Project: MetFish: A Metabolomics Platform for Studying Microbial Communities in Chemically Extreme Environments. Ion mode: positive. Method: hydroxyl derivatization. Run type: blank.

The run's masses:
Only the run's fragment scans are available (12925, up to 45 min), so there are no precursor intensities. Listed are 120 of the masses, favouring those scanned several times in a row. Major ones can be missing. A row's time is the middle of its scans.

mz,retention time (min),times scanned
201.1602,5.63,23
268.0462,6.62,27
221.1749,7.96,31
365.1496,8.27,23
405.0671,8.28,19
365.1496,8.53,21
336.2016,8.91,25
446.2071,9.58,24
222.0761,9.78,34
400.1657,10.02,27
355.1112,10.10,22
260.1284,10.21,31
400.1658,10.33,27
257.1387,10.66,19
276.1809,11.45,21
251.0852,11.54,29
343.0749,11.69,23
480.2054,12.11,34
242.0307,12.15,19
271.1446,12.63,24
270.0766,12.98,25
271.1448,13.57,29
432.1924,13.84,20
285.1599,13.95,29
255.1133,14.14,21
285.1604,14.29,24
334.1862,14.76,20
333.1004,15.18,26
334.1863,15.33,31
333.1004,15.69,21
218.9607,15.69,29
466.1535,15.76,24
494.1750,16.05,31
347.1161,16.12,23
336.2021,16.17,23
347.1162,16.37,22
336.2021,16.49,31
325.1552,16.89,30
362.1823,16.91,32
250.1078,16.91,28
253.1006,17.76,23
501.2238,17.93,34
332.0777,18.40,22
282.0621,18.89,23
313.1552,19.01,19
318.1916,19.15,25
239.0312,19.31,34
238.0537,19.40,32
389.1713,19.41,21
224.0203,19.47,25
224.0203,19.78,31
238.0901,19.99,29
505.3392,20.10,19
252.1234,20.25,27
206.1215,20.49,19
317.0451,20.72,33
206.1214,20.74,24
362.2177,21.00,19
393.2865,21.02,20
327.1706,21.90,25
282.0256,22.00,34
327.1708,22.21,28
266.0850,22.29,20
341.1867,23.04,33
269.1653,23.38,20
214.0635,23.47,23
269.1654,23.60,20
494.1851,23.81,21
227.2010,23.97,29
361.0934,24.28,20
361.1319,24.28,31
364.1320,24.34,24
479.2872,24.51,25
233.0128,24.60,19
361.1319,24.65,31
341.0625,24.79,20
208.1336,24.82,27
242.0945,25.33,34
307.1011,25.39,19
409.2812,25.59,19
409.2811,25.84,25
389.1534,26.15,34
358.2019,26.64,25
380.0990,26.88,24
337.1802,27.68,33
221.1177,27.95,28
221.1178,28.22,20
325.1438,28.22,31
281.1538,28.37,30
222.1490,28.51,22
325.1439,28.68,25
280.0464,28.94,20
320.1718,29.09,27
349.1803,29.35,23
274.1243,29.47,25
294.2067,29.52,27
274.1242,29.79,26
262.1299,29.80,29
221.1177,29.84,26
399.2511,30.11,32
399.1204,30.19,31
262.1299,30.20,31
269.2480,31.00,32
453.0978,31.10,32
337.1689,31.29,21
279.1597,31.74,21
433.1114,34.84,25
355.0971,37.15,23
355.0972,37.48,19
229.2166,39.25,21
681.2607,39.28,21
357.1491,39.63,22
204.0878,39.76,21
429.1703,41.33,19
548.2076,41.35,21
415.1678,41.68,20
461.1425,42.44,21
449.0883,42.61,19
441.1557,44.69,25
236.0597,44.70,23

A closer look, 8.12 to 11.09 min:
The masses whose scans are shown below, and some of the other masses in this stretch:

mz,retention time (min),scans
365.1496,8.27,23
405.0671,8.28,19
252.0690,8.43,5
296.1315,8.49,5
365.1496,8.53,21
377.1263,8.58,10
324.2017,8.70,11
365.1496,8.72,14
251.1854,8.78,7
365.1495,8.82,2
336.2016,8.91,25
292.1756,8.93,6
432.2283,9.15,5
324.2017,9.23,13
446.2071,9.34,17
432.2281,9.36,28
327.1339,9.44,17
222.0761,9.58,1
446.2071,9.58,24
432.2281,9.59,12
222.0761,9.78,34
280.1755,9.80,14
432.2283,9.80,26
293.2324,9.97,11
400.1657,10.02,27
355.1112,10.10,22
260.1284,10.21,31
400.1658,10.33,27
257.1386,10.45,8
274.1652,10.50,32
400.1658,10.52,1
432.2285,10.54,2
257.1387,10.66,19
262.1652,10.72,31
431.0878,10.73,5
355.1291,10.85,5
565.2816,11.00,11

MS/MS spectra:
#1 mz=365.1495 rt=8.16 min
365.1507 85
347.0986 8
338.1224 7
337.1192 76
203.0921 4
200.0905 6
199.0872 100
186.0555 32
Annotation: Ion C21H21N2O4+, likely [M+H]+ of C21H20N2O4; structure open. Estimated probability 0.95. Class: Benzene and substituted derivatives.

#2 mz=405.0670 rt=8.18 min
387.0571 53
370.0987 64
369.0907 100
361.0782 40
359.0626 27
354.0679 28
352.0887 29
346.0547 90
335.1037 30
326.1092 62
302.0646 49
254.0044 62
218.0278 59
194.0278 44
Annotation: Ion C19H18ClN2O4S+, likely [M+H]+ of C19H17ClN2O4S; structure open. Estimated probability 0.90.

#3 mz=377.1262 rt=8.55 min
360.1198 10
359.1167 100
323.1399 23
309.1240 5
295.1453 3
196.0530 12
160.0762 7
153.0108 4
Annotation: Best ion formula, uncertain: C19H22ClN2O4+. Estimated probability 0.57.

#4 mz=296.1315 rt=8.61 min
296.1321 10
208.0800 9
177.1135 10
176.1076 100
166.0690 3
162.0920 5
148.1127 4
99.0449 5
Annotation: Best ion formula, uncertain: C15H22NO3S+. Estimated probability 0.69.

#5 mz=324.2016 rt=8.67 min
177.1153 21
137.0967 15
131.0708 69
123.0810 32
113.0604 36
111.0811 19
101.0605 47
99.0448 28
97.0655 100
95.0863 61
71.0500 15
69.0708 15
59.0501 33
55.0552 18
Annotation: The ion is C14H30NO7+. Estimated probability 0.98.

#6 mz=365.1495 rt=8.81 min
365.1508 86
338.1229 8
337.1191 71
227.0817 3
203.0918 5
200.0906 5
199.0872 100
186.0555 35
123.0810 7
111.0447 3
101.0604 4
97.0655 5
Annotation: Ion C21H21N2O4+, likely [M+H]+ of C21H20N2O4; structure open. Estimated probability 0.94. Class: Benzene and substituted derivatives.

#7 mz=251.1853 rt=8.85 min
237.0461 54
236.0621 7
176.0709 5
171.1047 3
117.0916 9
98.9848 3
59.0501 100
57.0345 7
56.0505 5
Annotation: Ion C12H27O5+, likely [M+H]+ of C12H26O5; structure open. Estimated probability 0.94. Class: Organooxygen compounds.
Structure candidates for C12H26O5 [M+H]+, most likely first: Tetrapropylene glycol, CC(O)COC(C)COC(C)COC(C)CO 48%; CC(O)COC(C)COCC(C)OCC(C)O 4%; something else 48%

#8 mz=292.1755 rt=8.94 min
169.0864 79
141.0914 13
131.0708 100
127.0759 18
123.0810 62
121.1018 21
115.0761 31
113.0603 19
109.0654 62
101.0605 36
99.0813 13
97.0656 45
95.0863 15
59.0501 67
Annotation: Ion C13H26NO6+, likely [M+NH4]+ of C13H22O6; structure open. Estimated probability 0.80.

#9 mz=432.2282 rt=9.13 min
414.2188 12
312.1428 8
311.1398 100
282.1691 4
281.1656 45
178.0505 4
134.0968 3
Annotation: Best ion formula, uncertain: C26H30N3O3+. Estimated probability 0.65.

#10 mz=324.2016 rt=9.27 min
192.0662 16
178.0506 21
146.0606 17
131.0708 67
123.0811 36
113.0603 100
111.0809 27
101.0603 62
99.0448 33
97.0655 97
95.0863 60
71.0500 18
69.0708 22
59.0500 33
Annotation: Ion C14H30NO7+, likely [M+NH4]+ of C14H26O7; structure open. Estimated probability 0.92.

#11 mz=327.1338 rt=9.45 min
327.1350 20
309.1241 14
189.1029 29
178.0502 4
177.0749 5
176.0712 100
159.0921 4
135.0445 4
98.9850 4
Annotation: Ion C18H19N2O4+, likely [M+H]+ of C18H18N2O4; structure open. Estimated probability 0.76.

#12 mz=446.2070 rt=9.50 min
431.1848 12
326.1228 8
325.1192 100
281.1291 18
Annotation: Unassigned.

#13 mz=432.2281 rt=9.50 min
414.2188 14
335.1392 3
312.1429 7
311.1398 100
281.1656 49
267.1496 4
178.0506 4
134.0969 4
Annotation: Best ion formula, uncertain: C26H30N3O3+. Estimated probability 0.65.

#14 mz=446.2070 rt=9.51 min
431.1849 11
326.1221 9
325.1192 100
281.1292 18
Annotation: No annotation.

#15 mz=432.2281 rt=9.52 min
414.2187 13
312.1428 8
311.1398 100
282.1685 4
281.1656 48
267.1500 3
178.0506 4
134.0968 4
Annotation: Best ion formula, uncertain: C26H30N3O3+. Estimated probability 0.65.

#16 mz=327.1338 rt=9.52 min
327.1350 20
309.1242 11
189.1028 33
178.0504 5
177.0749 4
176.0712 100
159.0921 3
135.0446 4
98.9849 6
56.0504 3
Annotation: Ion C18H19N2O4+, likely [M+H]+ of C18H18N2O4; structure open. Estimated probability 0.76.

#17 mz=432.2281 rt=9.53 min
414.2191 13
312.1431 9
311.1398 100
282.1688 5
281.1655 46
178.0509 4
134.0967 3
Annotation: Best ion formula, uncertain: C26H30N3O3+. Estimated probability 0.65.

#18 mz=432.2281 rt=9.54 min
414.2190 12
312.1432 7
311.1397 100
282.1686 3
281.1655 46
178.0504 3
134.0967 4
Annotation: Best ion formula, uncertain: C26H30N3O3+. Estimated probability 0.65.

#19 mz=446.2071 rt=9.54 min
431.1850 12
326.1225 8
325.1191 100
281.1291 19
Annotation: Not annotated.

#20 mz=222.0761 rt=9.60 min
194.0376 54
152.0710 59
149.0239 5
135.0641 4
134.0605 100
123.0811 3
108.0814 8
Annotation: Ion C11H12NO4+, likely [M+H]+ of C11H11NO4; structure open. Estimated probability 0.88. Class: Benzene and substituted derivatives.

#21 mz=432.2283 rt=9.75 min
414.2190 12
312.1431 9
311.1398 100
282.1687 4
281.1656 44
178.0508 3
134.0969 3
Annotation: Best ion formula, uncertain: C26H30N3O3+. Estimated probability 0.65.

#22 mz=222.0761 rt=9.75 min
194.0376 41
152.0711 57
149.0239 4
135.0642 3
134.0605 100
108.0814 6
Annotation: Ion C11H12NO4+, likely [M+H]+ of C11H11NO4; structure open. Estimated probability 0.88. Class: Benzene and substituted derivatives.

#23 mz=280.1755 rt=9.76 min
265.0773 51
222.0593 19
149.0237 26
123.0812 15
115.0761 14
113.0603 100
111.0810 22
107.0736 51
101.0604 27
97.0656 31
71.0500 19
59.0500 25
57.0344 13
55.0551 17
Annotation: Best ion formula, uncertain: C12H26NO6+. Estimated probability 0.63.

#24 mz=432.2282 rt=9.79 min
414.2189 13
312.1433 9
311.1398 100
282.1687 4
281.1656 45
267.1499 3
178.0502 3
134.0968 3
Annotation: Best ion formula, uncertain: C26H30N3O3+. Estimated probability 0.65.

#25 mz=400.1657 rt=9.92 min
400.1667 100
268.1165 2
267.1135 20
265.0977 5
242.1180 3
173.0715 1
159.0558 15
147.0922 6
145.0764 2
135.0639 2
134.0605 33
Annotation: Ion C24H22N3O3+, likely [M+H]+ of C24H21N3O3; structure open. Estimated probability 0.94.

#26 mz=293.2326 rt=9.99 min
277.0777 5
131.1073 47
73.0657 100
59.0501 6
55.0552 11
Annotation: Ion C15H33O5+, likely [M+H]+ of C15H32O5; structure open. Estimated probability 0.74. Class: Organooxygen compounds.
Structure candidates for C15H32O5 [M+H]+, most likely first: 1-ethoxy-2-[2-[2-(2-methoxypropoxy)propoxy]propoxy]propane, CCOCC(C)OCC(C)OCC(C)OCC(C)OC 19%; 2-[2-[2-(2-ethoxypropoxy)propoxy]propoxy]-1-methoxypropane, CCOC(C)COC(C)COC(C)COC(C)COC 6%; something else 75%

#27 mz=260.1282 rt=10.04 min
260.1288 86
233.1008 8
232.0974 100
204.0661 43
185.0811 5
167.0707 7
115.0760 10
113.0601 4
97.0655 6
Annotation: Ion C15H18NO3+, likely [M+H]+ of C15H17NO3; structure open. Estimated probability 0.95. Class: Quinolines and derivatives.

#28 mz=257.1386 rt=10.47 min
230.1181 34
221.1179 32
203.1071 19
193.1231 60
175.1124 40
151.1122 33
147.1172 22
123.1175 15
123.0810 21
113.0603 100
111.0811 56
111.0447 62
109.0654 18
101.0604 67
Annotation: Ion C13H21O5+, likely [M+H]+ of C13H20O5; structure open. Estimated probability 0.84.
Structure candidates for C13H20O5 [M+H]+, most likely first: CC1CC(C)(C2OC(=O)C(C)C(O)C2C)OC1=O 10%; something else 90%

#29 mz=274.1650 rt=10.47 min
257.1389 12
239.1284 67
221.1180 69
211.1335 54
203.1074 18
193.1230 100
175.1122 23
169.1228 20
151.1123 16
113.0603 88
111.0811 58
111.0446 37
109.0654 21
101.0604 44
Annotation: The ion is C13H24NO5+. Estimated probability 1.00.

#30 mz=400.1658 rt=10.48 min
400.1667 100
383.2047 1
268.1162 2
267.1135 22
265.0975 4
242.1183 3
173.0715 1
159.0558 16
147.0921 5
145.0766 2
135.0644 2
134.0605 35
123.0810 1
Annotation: Ion C24H22N3O3+, likely [M+H]+ of C24H21N3O3; structure open. Estimated probability 0.94.

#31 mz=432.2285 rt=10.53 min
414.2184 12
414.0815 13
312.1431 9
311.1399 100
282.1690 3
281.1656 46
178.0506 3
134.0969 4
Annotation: Best ion formula, uncertain: C26H30N3O3+. Estimated probability 0.65.

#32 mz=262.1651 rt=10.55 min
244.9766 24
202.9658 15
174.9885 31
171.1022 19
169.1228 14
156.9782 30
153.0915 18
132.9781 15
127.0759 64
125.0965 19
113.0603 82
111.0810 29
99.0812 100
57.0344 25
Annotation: Ion C12H24NO5+, likely [M+NH4]+ of C12H20O5; structure open. Estimated probability 0.97.

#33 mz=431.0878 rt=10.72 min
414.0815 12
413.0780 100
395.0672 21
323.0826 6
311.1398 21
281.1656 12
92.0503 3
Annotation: Tentative formulas, best first: C23H15N2O7+, score 0.81. Top candidate: [M+H]+ of C23H14N2O7. Mass differences fit H2O to 413.0780.

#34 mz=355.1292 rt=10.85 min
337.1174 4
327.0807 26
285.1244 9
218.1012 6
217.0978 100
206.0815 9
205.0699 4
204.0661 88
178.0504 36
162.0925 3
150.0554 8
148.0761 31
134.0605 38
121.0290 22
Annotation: Ion C19H19N2O5+, likely [M+H]+ of C19H18N2O5; structure open. Estimated probability 0.82.

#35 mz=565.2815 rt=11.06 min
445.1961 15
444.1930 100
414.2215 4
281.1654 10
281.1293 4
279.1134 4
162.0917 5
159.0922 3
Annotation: Ion C34H37N4O4+, likely [M+H]+ of C34H36N4O4; structure open. Estimated probability 0.94. Class: Benzene and substituted derivatives.

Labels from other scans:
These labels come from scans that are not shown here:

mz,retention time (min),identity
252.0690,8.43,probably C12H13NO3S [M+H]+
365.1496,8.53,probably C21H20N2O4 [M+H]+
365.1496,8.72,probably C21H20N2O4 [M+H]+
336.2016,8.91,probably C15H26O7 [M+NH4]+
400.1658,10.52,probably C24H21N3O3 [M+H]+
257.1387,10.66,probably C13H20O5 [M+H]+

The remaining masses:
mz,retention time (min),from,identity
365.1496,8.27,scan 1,probably C21H20N2O4 [M+H]+
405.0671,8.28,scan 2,probably C19H17ClN2O4S [M+H]+
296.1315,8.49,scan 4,tentatively C15H22NO3S+
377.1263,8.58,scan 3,tentatively C19H22ClN2O4+
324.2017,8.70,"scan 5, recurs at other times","C14H30NO7+ (perhaps background, or a peak's tail)"
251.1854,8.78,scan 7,probably C12H26O5 [M+H]+
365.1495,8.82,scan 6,probably C21H20N2O4 [M+H]+
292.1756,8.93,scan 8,probably C13H22O6 [M+NH4]+
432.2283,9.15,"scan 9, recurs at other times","tentatively C26H30N3O3+ (perhaps background, or a peak's tail)"
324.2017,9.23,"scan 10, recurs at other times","probably C14H26O7 [M+NH4]+ (perhaps background, or a peak's tail)"
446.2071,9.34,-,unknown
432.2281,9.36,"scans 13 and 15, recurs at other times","tentatively C26H30N3O3+ (perhaps background, or a peak's tail)"
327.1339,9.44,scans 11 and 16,probably C18H18N2O4 [M+H]+
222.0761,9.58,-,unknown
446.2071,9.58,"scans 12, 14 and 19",unknown
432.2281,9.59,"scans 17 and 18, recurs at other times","tentatively C26H30N3O3+ (perhaps background, or a peak's tail)"
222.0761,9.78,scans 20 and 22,probably C11H11NO4 [M+H]+
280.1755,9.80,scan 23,tentatively C12H26NO6+
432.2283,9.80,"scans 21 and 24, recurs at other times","tentatively C26H30N3O3+ (perhaps background, or a peak's tail)"
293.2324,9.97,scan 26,probably C15H32O5 [M+H]+
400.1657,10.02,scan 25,probably C24H21N3O3 [M+H]+
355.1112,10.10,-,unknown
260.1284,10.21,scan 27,probably C15H17NO3 [M+H]+
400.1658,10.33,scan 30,probably C24H21N3O3 [M+H]+
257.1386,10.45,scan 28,probably C13H20O5 [M+H]+
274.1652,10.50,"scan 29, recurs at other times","C13H24NO5+ (perhaps background, or a peak's tail)"
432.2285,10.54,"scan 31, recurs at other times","tentatively C26H30N3O3+ (perhaps background, or a peak's tail)"
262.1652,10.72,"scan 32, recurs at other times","probably C12H20O5 [M+NH4]+ (perhaps background, or a peak's tail)"
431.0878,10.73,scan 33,unknown
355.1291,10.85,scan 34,probably C19H18N2O5 [M+H]+
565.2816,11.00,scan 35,probably C34H36N4O4 [M+H]+